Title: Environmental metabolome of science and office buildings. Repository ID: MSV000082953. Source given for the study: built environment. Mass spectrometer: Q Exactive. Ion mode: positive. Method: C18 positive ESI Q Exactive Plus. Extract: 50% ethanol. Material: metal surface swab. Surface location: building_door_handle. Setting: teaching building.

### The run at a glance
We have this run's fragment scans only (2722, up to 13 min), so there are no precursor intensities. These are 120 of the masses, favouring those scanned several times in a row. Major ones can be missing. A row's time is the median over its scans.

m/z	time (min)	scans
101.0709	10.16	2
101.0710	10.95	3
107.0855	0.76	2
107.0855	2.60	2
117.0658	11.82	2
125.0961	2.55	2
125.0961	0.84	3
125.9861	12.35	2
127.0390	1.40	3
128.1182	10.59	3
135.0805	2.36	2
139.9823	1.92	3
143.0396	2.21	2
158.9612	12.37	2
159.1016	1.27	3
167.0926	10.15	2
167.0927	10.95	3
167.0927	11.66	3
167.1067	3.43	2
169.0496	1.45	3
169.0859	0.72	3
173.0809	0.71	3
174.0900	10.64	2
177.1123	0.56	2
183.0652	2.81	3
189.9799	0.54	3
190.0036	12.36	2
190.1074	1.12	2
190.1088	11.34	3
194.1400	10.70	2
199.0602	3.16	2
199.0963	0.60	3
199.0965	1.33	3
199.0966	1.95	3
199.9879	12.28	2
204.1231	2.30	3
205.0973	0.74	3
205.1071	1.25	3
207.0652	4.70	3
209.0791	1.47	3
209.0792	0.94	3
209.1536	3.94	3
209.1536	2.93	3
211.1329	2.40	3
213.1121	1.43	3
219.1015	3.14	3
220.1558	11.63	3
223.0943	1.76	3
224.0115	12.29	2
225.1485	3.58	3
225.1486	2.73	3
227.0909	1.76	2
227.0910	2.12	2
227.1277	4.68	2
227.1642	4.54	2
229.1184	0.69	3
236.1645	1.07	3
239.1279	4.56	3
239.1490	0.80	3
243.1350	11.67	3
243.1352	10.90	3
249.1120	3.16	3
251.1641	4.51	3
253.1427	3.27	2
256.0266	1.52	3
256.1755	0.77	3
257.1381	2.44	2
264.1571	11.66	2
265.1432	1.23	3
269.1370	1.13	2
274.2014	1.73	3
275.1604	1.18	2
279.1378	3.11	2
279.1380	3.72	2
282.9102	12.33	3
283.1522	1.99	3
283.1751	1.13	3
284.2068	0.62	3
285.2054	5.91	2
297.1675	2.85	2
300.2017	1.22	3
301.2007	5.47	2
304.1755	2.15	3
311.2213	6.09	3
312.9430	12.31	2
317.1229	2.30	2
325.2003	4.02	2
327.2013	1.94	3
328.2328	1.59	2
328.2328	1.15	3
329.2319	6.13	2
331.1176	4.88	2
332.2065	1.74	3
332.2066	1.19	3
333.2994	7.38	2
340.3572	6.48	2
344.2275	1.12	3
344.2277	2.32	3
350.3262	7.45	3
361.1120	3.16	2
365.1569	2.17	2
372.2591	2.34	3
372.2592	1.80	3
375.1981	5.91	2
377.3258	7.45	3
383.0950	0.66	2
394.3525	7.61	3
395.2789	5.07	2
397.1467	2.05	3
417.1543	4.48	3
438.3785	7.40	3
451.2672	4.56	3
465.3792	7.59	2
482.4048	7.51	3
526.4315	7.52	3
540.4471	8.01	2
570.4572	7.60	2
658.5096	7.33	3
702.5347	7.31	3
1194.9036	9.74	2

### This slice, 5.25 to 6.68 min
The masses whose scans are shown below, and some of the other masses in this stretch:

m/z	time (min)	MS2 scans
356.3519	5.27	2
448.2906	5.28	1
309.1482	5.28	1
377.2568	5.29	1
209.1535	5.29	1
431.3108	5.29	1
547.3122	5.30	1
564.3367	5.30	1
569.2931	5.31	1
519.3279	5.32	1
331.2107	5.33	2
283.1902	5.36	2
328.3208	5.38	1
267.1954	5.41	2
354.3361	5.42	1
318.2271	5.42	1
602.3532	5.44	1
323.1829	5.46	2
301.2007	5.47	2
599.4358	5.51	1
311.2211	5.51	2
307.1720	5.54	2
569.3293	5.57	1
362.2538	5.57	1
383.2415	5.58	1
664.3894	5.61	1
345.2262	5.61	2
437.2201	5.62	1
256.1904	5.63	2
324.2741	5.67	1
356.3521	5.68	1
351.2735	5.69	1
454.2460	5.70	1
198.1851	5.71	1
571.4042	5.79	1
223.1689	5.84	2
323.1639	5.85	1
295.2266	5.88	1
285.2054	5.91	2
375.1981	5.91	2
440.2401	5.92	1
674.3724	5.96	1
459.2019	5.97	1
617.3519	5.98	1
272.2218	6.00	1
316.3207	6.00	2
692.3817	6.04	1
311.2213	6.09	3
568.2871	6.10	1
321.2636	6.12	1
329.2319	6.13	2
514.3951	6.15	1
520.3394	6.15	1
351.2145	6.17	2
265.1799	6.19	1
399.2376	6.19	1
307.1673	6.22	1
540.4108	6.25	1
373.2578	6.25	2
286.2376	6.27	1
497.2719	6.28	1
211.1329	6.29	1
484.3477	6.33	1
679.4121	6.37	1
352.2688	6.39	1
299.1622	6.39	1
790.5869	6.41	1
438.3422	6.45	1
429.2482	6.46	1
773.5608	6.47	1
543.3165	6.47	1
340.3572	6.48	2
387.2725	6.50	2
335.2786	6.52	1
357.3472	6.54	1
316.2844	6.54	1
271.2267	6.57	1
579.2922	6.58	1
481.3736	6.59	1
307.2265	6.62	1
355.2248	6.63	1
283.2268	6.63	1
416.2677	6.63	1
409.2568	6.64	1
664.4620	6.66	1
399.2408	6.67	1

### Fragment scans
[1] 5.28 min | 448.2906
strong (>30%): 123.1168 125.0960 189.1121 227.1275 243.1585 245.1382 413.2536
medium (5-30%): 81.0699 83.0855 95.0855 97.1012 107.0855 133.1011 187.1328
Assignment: Ion formula probably C22H42NO8+.
Peak formulas, by exact mass:
  413.2536 C22H37O7+ (H2O + NH3 lost)
  245.1382 C12H21O5+
  243.1585 C13H23O4+
  227.1275 C12H19O4+
  189.1121 C9H17O4+
  187.1328 C10H19O3+
  133.1011 C10H13+
  125.0960 C8H13O+
  123.1168 C9H15+
  107.0855 C8H11+
  97.1012 C7H13+
  95.0855 C7H11+
  83.0855 C6H11+
  81.0699 C6H9+

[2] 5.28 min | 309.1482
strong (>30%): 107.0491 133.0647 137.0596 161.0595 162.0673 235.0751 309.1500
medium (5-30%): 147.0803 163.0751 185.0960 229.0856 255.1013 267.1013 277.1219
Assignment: Ion formula C20H21O3+; adduct and structure open.
Peak formulas, by exact mass:
  309.1500 precursor
  277.1219 C19H17O2+ (CH4O lost)
  267.1013 C17H15O3+ (C3H6 lost)
  255.1013 C16H15O3+ (C4H6 lost)
  235.0751 C16H11O2+ (C4H10O lost)
  229.0856 C14H13O3+ (C6H8 lost)
  185.0960 C13H13O+ (C7H8O2 lost)
  163.0751 C10H11O2+ (C10H10O lost)
  162.0673 C10H10O2+•
  161.0595 C10H9O2+ (C10H12O lost)
  147.0803 C10H11O+ (C10H10O2 lost)
  137.0596 C8H9O2+ (C12H12O lost)
  133.0647 C9H9O+ (C11H12O2 lost)
  107.0491 C7H7O+

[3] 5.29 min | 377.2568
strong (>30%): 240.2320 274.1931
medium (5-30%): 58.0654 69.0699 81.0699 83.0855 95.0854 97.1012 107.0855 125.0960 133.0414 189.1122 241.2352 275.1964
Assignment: By mass alone: 125.0960 C8H13O+, 107.0855 C8H11+, 97.1012 C7H13+, 95.0854 C7H11+, 83.0855 C6H11+, 81.0699 C6H9+, 69.0699 C5H9+, 58.0654 C3H8N+.

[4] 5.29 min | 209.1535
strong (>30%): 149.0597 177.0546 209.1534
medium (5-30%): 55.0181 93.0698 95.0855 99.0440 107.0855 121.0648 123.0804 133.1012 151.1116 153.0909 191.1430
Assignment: Likely formula C13H20O2 ([M+H]+, ion C13H21O2+).
Peak formulas, by exact mass:
  209.1534 precursor
  191.1430 C13H19O+ (H2O lost)
  153.0909 C9H13O2+ (C4H8 lost)
  151.1116 C10H15O+ (C3H6O lost)
  133.1012 C10H13+ (C3H8O2 lost)
  123.0804 C8H11O+ (C5H10O lost)
  121.0648 C8H9O+ (C5H12O lost)
  107.0855 C8H11+ (C5H10O2 lost)
  99.0440 C5H7O2+ (C8H14 lost)
  95.0855 C7H11+ (C6H10O2 lost)
  93.0698 C7H9+ (C6H12O2 lost)
  55.0181 C3H3O+ (C10H18O lost)

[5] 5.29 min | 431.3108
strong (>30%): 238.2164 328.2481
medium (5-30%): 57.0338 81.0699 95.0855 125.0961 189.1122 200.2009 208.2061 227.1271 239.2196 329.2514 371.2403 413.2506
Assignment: By mass alone: 125.0961 C8H13O+, 95.0855 C7H11+, 81.0699 C6H9+, 57.0338 C3H5O+. Tentative formulas, best first: C22H43N2O6+, score 0.37.

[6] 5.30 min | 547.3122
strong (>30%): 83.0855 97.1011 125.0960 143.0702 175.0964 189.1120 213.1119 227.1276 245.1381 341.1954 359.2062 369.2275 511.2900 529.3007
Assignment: Ion formula probably C27H47O11+.
Peak formulas, by exact mass:
  529.3007 C27H45O10+ (H2O lost)
  511.2900 C27H43O9+ (2 H2O lost)
  369.2275 C20H33O6+ (C7H14O5 lost)
  359.2062 C18H31O7+ (C9H16O4 lost)
  341.1954 C18H29O6+
  245.1381 C12H21O5+
  227.1276 C12H19O4+
  213.1119 C11H17O4+
  189.1120 C9H17O4+
  175.0964 C8H15O4+
  143.0702 C7H11O3+
  125.0960 C8H13O+
  97.1011 C7H13+
  83.0855 C6H11+

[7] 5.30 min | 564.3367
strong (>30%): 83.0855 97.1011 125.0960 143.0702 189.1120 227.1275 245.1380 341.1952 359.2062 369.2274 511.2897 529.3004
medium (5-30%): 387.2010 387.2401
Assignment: Ion formula probably C27H50NO11+.
Peak formulas, by exact mass:
  529.3004 C27H45O10+ (H2O + NH3 lost)
  511.2897 C27H43O9+ (2 H2O + NH3 lost)
  387.2010 C19H31O8+ (C8H19NO3 lost)
  369.2274 C20H33O6+ (C7H17NO5 lost)
  359.2062 C18H31O7+
  341.1952 C18H29O6+
  245.1380 C12H21O5+
  227.1275 C12H19O4+
  189.1120 C9H17O4+
  143.0702 C7H11O3+
  125.0960 C8H13O+
  97.1011 C7H13+
  83.0855 C6H11+

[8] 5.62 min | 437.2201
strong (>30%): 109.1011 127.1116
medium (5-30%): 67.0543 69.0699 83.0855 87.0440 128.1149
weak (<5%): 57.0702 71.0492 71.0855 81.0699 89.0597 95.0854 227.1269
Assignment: By mass alone: 127.1116 C8H15O+, 109.1011 C8H13+, 87.0440 C4H7O2+, 83.0855 C6H11+, 69.0699 C5H9+, 67.0543 C5H7+. Tentative formulas, best first: C20H37O8S+, score 0.16.

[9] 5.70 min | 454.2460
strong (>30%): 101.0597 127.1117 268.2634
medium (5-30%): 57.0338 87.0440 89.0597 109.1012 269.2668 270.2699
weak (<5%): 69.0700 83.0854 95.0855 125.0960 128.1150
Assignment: By mass alone: 127.1117 C8H15O+, 109.1012 C8H13+, 101.0597 C5H9O2+, 89.0597 C4H9O2+, 87.0440 C4H7O2+, 57.0338 C3H5O+. Tentative formulas, best first: C20H40NO8S+, score 0.45.

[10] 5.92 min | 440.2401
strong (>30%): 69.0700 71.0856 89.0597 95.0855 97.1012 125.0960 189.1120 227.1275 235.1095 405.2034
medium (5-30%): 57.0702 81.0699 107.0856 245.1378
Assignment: Mass differences fit H2O + NH3 to 405.2034. By mass alone: 125.0960 C8H13O+, 107.0856 C8H11+, 97.1012 C7H13+, 95.0855 C7H11+, 89.0597 C4H9O2+, 81.0699 C6H9+, 71.0856 C5H11+, 69.0700 C5H9+, 57.0702 C4H9+. Often a marker: 89.0597 (polyethylene glycol unit); isomers are possible. Tentative formulas, best first: C19H39NO8P+, score 0.19.

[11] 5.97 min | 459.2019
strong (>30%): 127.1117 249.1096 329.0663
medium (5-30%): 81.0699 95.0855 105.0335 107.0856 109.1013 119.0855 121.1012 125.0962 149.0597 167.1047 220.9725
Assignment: By mass alone: 127.1117 C8H15O+, 125.0962 C8H13O+, 121.1012 C9H13+, 119.0855 C9H11+, 109.1013 C8H13+, 107.0856 C8H11+, 95.0855 C7H11+, 81.0699 C6H9+.

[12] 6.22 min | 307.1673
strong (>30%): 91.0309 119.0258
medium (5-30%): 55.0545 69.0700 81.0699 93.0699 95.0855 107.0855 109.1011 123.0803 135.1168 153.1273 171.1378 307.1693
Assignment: By mass alone: 171.1378 C10H19O2+, 153.1273 C10H17O+, 135.1168 C10H15+, 123.0803 C8H11O+, 109.1011 C8H13+, 107.0855 C8H11+, 95.0855 C7H11+, 93.0699 C7H9+, 81.0699 C6H9+, 69.0700 C5H9+, 55.0545 C4H7+.

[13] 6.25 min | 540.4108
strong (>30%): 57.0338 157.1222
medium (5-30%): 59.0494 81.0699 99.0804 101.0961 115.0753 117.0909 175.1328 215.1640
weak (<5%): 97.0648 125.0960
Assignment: Likely formula C27H54O9 ([M+NH4]+, ion C27H58NO9+). Likely class: Organooxygen compounds.
Peak formulas, by exact mass:
  215.1640 C12H23O3+
  175.1328 C9H19O3+
  157.1222 C9H17O2+
  117.0909 C6H13O2+
  115.0753 C6H11O2+
  101.0961 C6H13O+
  99.0804 C6H11O+
  81.0699 C6H9+
  59.0494 C3H7O+
  57.0338 C3H5O+
Structure candidates for C27H54O9 [M+NH4]+, most likely first:
  C=CCOCC(C)OCC(C)OCC(C)OCC(C)OCC(C)OCC(C)OCC(C)OCC(C)O (in silico) 0.19
  C=CCOC(C)COC(C)COC(C)COC(C)COC(C)COC(C)COC(C)COC(C)CO (in silico) 0.03
  something else 0.78

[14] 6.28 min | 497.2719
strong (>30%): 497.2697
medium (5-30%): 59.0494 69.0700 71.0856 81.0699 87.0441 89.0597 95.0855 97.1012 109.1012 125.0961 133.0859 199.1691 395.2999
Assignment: By mass alone: 133.0859 C6H13O3+, 125.0961 C8H13O+, 109.1012 C8H13+, 97.1012 C7H13+, 95.0855 C7H11+, 89.0597 C4H9O2+, 87.0441 C4H7O2+, 81.0699 C6H9+, 71.0856 C5H11+, 69.0700 C5H9+, 59.0494 C3H7O+. Often a marker: 133.0859 (polyethylene glycol unit), 89.0597 (polyethylene glycol unit); isomers are possible. Tentative formulas, best first: C24H42NaO9+, score 0.19.

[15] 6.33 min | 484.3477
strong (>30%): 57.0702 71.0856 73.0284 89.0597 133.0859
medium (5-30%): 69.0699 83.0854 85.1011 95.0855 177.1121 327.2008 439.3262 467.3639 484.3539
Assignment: Likely formula C23H46O9 ([M+NH4]+, ion C23H50NO9+). A better scan would help confirm this.
Peak formulas, by exact mass:
  439.3262 C22H47O8+ (CH3NO lost)
  327.2008 C14H31O8+ (C9H19NO lost)
  177.1121 C8H17O4+
  133.0859 C6H13O3+
  95.0855 C7H11+
  89.0597 C4H9O2+
  85.1011 C6H13+
  83.0854 C6H11+
  73.0284 C3H5O2+
  71.0856 C5H11+
  69.0699 C5H9+
  57.0702 C4H9+
Structure candidates for C23H46O9 [M+NH4]+, most likely first:
  CCCCCCCCCOCCOCCOCCOCCOCCOCCOCC(=O)O (in silico) 0.15
  something else 0.85

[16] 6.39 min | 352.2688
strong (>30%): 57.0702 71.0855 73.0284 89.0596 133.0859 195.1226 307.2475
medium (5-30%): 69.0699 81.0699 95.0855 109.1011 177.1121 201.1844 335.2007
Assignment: Ion formula probably C17H38NO6+.
Peak formulas, by exact mass:
  307.2475 C16H35O5+ (CH3NO lost)
  201.1844 C12H25O2+ (C5H13NO4 lost)
  195.1226 C8H19O5+ (C9H19NO lost)
  177.1121 C8H17O4+ (C9H21NO2 lost)
  133.0859 C6H13O3+
  109.1011 C8H13+
  95.0855 C7H11+
  89.0596 C4H9O2+
  81.0699 C6H9+
  73.0284 C3H5O2+
  71.0855 C5H11+
  69.0699 C5H9+
  57.0702 C4H9+

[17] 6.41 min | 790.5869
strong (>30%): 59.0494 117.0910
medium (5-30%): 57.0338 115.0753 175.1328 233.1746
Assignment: Likely CC(O)COC(C)COC(C)COC(C)COC(C)COC(C)COC(C)COC(C)COC(C)COC(C)COC(C)COC(C)COC(C)CO (C39H80O14, [M+NH4]+). Likely class: Organooxygen compounds.
Peak formulas, by exact mass:
  233.1746 C12H25O4+
  175.1328 C9H19O3+
  117.0910 C6H13O2+
  115.0753 C6H11O2+
  59.0494 C3H7O+
  57.0338 C3H5O+
Structure candidates for C39H80O14 [M+NH4]+, most likely first:
  CC(O)COC(C)COC(C)COC(C)COC(C)COC(C)COC(C)COC(C)COC(C)COC(C)COC(C)COC(C)COC(C)CO 0.77
  something else 0.23

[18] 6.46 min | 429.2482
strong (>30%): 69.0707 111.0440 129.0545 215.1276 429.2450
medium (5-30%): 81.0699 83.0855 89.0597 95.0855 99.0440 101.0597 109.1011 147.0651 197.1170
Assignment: The ion at 215.1276 would be the monomer if this is a proton-bound dimer. By mass alone: 129.0545 C6H9O3+, 111.0440 C6H7O2+, 109.1011 C8H13+, 101.0597 C5H9O2+, 99.0440 C5H7O2+, 95.0855 C7H11+, 89.0597 C4H9O2+, 83.0855 C6H11+, 81.0699 C6H9+. Often a marker: 89.0597 (polyethylene glycol unit); isomers are possible. Tentative formulas, best first: C22H37O8+, score 0.44.

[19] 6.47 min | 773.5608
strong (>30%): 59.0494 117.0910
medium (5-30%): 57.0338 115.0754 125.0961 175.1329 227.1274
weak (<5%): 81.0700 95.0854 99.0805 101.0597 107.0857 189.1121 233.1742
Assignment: Appears at about the same time as scan 17, and together they fit one molecule, C39H80O14, as [M+NH4]+ there and [M+H]+ here. [M+H]+ of C39H80O14; best candidate, uncertain: CC(O)COC(C)COC(C)COC(C)COC(C)COC(C)COC(C)COC(C)COC(C)COC(C)COC(C)COC(C)COC(C)CO. Likely class: Organooxygen compounds.
Peak formulas, by exact mass:
  233.1742 C12H25O4+
  227.1274 C12H19O4+
  189.1121 C9H17O4+
  175.1329 C9H19O3+
  125.0961 C8H13O+
  117.0910 C6H13O2+
  115.0754 C6H11O2+
  99.0805 C6H11O+
  59.0494 C3H7O+
  57.0338 C3H5O+
Structure candidates for C39H80O14 [M+H]+, most likely first:
  CC(O)COC(C)COC(C)COC(C)COC(C)COC(C)COC(C)COC(C)COC(C)COC(C)COC(C)COC(C)COC(C)CO 0.65
  something else 0.35

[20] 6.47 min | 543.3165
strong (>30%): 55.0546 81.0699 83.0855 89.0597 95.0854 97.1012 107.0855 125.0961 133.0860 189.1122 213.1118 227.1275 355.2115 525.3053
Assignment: The ion is best explained as C28H47O10+.
Peak formulas, by exact mass:
  525.3053 C28H45O9+ (H2O lost)
  355.2115 C19H31O6+ (C9H16O4 lost)
  227.1275 C12H19O4+
  213.1118 C11H17O4+
  189.1122 C9H17O4+
  133.0860 C6H13O3+
  125.0961 C8H13O+
  107.0855 C8H11+
  97.1012 C7H13+
  95.0854 C7H11+
  89.0597 C4H9O2+
  83.0855 C6H11+
  81.0699 C6H9+
  55.0546 C4H7+

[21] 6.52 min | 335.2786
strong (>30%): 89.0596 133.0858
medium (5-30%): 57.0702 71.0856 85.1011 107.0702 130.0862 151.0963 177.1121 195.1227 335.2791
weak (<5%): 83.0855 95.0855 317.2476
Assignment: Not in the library, but it fragments like 3,6,9,12-Tetraoxatetracosan-1-ol (CCCCCCCCCCCCOCCOCCOCCOCCO) offset by -28.0313 = -C2H4. (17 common, 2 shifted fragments) Formula C18H38O5, [M+H]+. Most simply C2H4 fewer (chain two carbons shorter), position undetermined. The link is tentative.
Peak formulas, by exact mass:
  335.2791 precursor
  195.1227 C8H19O5+ (C10H20 lost)
  151.0963 C6H15O4+ (C12H24O lost)
  107.0702 C4H11O3+
  85.1011 C6H13+
  83.0855 C6H11+
  71.0856 C5H11+
  57.0702 C4H9+

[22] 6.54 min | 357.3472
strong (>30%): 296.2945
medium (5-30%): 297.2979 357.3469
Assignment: Likely formula C21H44N2O2 ([M+H]+, ion C21H45N2O2+). Likely class: Fatty Acyls.
Peak formulas, by exact mass:
  357.3469 precursor
  296.2945 C19H38NO+ (C2H7NO lost)
Structure candidates for C21H44N2O2 [M+H]+, most likely first:
  3-(hexadecanoylamino)-N,N-dimethylpropan-1-amine oxide, CCCCCCCCCCCCCCCC(=O)NCCC[N+](C)(C)[O-] 0.51
  something else 0.49

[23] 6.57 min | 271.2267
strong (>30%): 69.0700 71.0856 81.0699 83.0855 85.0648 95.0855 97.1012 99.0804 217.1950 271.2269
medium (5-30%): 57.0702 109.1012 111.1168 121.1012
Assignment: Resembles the [M+H]+ spectrum of FA 14:1 (m/z 227.2006); the precursor differs by +C2H4O. 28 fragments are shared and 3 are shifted. Formula C16H30O3, [M+H]+. The scaffold is a hypothesis.
Peak formulas, by exact mass:
  271.2269 precursor
  121.1012 C9H13+
  111.1168 C8H15+ (C8H16O3 lost)
  109.1012 C8H13+ (C8H18O3 lost)
  99.0804 C6H11O+ (C10H20O2 lost)
  97.1012 C7H13+ (C9H18O3 lost)
  95.0855 C7H11+ (C9H20O3 lost)
  85.0648 C5H9O+ (C11H22O2 lost)
  83.0855 C6H11+ (C10H20O3 lost)
  81.0699 C6H9+ (C10H22O3 lost)
  71.0856 C5H11+
  69.0700 C5H9+
  57.0702 C4H9+

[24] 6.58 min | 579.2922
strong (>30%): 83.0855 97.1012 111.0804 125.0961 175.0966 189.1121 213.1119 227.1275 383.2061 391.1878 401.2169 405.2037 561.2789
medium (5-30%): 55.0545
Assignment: Tentative formulas, best first: C29H43N2O10+, score 0.70; C27H48O11P+, score 0.25. Assuming C29H43N2O10+: fragments: 561.2789 C29H41N2O9+, 401.2169 C20H33O8+, 391.1878 C20H27N2O6+, 383.2061 C20H31O7+, 227.1275 C12H19O4+, 213.1119 C11H17O4+, 189.1121 C9H17O4+, 175.0966 C8H15O4+, 125.0961 C8H13O+, 111.0804 C7H11O+, 97.1012 C7H13+, 83.0855 C6H11+, 55.0545 C4H7+.

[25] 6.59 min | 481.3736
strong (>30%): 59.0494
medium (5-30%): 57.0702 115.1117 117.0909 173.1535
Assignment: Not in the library, but it fragments like PPG (8) (CC(O)COC(C)COC(C)COC(C)COC(C)COC(C)COC(C)COC(C)CO) offset by -1.9793 = +CH2 -O. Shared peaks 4, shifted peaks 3. So [M+H]+ of C25H52O8. The link is tentative.
Peak formulas, by exact mass:
  173.1535 C10H21O2+
  117.0909 C6H13O2+
  115.1117 C7H15O+
  59.0494 C3H7O+
  57.0702 C4H9+

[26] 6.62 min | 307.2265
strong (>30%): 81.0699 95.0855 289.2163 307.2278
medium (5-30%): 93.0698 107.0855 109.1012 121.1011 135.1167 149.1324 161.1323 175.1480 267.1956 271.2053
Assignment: Ion formula C19H31O3+; adduct and structure open.
Peak formulas, by exact mass:
  307.2278 precursor
  289.2163 C19H29O2+ (H2O lost)
  271.2053 C19H27O+ (2 H2O lost)
  267.1956 C16H27O3+ (C3H4 lost)
  175.1480 C13H19+ (C6H12O3 lost)
  161.1323 C12H17+ (C7H14O3 lost)
  149.1324 C11H17+ (C8H14O3 lost)
  135.1167 C10H15+ (C9H16O3 lost)
  121.1011 C9H13+ (C10H18O3 lost)
  109.1012 C8H13+ (C11H18O3 lost)
  107.0855 C8H11+
  95.0855 C7H11+
  93.0698 C7H9+
  81.0699 C6H9+

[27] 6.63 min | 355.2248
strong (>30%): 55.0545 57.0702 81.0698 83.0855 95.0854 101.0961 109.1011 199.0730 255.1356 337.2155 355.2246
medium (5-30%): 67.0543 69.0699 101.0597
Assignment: Ion formula probably C16H36O6P+.
Peak formulas, by exact mass:
  355.2246 precursor
  255.1356 C10H24O5P+ (C6H12O lost)
  199.0730 C6H16O5P+ (C10H20O lost)
  109.1011 C8H13+
  101.0961 C6H13O+
  101.0597 C5H9O2+
  95.0854 C7H11+
  83.0855 C6H11+
  81.0698 C6H9+
  69.0699 C5H9+
  67.0543 C5H7+
  57.0702 C4H9+
  55.0545 C4H7+
Structure candidates for C16H35O6P [M+H]+, most likely first:
  CCCCOCCOP(=O)(OCCCC)OCCOCCCC (in silico) 0.21
  something else 0.79

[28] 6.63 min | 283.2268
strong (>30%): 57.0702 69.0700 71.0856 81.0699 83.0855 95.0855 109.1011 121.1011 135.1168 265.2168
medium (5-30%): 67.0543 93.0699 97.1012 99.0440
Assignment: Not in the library, but it fragments like FA 16:1 offset by +27.9949 = +CO. 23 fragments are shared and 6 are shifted. That gives C17H30O3 ([M+H]+). The scaffold is a hypothesis.
Peak formulas, by exact mass:
  265.2168 C17H29O2+ (H2O lost)
  135.1168 C10H15+ (C7H16O3 lost)
  121.1011 C9H13+ (C8H18O3 lost)
  109.1011 C8H13+ (C9H18O3 lost)
  99.0440 C5H7O2+ (C12H24O lost)
  97.1012 C7H13+ (C10H18O3 lost)
  95.0855 C7H11+ (C10H20O3 lost)
  93.0699 C7H9+ (C10H22O3 lost)
  83.0855 C6H11+
  81.0699 C6H9+
  71.0856 C5H11+
  69.0700 C5H9+
  67.0543 C5H7+
  57.0702 C4H9+

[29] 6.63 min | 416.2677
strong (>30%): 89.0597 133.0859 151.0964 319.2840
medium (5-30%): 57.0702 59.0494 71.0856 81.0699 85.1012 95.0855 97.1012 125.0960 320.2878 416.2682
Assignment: [M+NH4]+ of C18H38O7S; a weak lead is 2-[2-(2-dodecoxyethoxy)ethoxy]ethyl hydrogen sulfate, CCCCCCCCCCCCOCCOCCOCCOS(=O)(=O)O or something close to it. Likely class: Organic sulfuric acids and derivatives.
Peak formulas, by exact mass:
  416.2682 precursor
  319.2840 C18H39O4+ (H3NO3S lost)
  151.0964 C6H15O4+
  133.0859 C6H13O3+
  125.0960 C8H13O+
  97.1012 C7H13+
  95.0855 C7H11+
  89.0597 C4H9O2+
  85.1012 C6H13+
  81.0699 C6H9+
  71.0856 C5H11+
  59.0494 C3H7O+
  57.0702 C4H9+

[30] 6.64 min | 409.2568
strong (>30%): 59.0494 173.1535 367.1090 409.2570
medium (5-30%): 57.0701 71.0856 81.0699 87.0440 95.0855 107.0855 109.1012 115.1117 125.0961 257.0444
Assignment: Likely formula C21H38O6 ([M+Na]+, ion C21H38NaO6+). Likely class: Fatty Acyls. This ion alone may not settle the call.
Peak formulas, by exact mass:
  409.2570 precursor
  173.1535 C10H21O2+
  125.0961 C8H13O+
  115.1117 C7H15O+
  109.1012 C8H13+
  107.0855 C8H11+
  95.0855 C7H11+
  87.0440 C4H7O2+
  81.0699 C6H9+
  71.0856 C5H11+
  59.0494 C3H7O+
  57.0701 C4H9+

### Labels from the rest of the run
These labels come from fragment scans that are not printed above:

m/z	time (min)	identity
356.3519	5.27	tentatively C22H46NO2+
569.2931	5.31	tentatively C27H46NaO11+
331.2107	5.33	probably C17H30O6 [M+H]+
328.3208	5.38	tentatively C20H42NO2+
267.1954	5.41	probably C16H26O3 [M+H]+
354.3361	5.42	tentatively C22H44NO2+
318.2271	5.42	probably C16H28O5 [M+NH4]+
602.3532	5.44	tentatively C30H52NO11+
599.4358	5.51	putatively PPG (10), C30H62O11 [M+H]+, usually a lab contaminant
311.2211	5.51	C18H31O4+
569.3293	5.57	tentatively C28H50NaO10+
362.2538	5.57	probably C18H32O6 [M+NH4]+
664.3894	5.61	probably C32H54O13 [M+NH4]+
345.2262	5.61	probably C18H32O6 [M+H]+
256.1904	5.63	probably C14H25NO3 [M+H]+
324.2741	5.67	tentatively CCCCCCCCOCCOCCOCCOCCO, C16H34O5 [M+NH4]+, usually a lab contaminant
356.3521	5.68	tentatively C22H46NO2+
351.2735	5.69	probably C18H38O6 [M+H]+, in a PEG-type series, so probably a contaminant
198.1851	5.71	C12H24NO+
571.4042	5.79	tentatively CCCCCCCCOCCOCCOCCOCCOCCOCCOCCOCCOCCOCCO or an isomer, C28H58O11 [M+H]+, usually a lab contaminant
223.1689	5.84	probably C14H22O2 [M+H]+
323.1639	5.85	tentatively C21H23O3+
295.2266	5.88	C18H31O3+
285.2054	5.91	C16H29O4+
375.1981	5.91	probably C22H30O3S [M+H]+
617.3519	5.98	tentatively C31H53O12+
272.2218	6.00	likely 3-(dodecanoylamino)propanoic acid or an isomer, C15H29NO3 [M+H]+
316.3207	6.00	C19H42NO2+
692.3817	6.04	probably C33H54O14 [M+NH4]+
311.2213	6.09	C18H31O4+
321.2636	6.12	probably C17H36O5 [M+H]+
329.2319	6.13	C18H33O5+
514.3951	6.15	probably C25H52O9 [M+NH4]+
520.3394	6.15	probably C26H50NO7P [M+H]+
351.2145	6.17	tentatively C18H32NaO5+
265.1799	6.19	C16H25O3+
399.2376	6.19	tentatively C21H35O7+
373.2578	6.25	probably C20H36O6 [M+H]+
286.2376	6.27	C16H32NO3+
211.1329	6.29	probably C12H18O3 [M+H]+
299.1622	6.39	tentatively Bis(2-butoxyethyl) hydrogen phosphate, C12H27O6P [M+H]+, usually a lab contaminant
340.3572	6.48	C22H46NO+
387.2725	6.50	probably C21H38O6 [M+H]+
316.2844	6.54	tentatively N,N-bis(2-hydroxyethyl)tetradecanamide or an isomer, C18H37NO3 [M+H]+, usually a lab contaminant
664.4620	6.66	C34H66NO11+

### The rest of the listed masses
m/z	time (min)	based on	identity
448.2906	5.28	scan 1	tentatively C22H42NO8+
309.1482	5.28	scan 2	C20H21O3+
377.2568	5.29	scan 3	unlabelled
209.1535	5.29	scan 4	probably C13H20O2 [M+H]+
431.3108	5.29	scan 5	unlabelled
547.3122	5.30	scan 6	tentatively C27H47O11+
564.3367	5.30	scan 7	tentatively C27H50NO11+
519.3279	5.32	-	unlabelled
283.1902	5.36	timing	probably [M+H-H2O]+ of the molecule that gives 318.2271 (C16H28O5)
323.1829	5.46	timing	probably [M+Na]+ of the molecule that gives 318.2271 (C16H28O5)
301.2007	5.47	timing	probably [M+H]+ of the molecule that gives 318.2271 (C16H28O5)
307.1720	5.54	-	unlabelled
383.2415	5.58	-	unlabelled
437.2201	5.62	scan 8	unlabelled
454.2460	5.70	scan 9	unlabelled
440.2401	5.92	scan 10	unlabelled
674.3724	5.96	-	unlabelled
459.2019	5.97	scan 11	unlabelled
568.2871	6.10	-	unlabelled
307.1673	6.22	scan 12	unlabelled
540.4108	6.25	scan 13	probably C27H54O9 [M+NH4]+
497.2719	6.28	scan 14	unlabelled
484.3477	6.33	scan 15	probably C23H46O9 [M+NH4]+
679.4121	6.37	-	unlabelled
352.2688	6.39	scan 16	tentatively C17H38NO6+
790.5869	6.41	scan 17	likely CC(O)COC(C)COC(C)COC(C)COC(C)COC(C)COC(C)COC(C)COC(C)COC(C)COC(C)COC(C)COC(C)CO, C39H80O14 [M+NH4]+, usually a lab contaminant
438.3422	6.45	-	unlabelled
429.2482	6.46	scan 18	unlabelled
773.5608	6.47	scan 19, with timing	probably [M+H]+ of the molecule that gives 790.5869 (C39H80O14), usually a lab contaminant
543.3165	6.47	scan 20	C28H47O10+
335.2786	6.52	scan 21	probably C18H38O5 [M+H]+
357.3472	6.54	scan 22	probably C21H44N2O2 [M+H]+
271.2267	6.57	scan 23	probably C16H30O3 [M+H]+
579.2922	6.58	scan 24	unlabelled
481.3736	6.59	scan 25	probably C25H52O8 [M+H]+
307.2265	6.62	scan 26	C19H31O3+
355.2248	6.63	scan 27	tentatively C16H36O6P+
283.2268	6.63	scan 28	probably C17H30O3 [M+H]+
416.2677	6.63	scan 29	tentatively 2-[2-(2-dodecoxyethoxy)ethoxy]ethyl hydrogen sulfate or an isomer, C18H38O7S [M+NH4]+, usually a lab contaminant
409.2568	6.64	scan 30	probably C21H38O6 [M+Na]+
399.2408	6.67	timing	probably [M+H]+ of the molecule that gives 416.2677 (C18H38O7S), usually a lab contaminant

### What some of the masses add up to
- At 5.42 min, 4 masses probably come from one molecule, C16H28O5: 318.2271 [M+NH4]+, 301.2007 [M+H]+, 323.1829 [M+Na]+ and 283.1902 [M+H-H2O]+.
- At 6.41 min, 2 masses probably come from one molecule, likely CC(O)COC(C)COC(C)COC(C)COC(C)COC(C)COC(C)COC(C)COC(C)COC(C)COC(C)COC(C)COC(C)CO (C39H80O14), usually a lab contaminant: 790.5869 [M+NH4]+ and 773.5608 [M+H]+.
- At 6.63 min, 2 masses probably come from one molecule, tentatively 2-[2-(2-dodecoxyethoxy)ethoxy]ethyl hydrogen sulfate or an isomer (C18H38O7S), usually a lab contaminant: 416.2677 [M+NH4]+ and 399.2408 [M+H]+.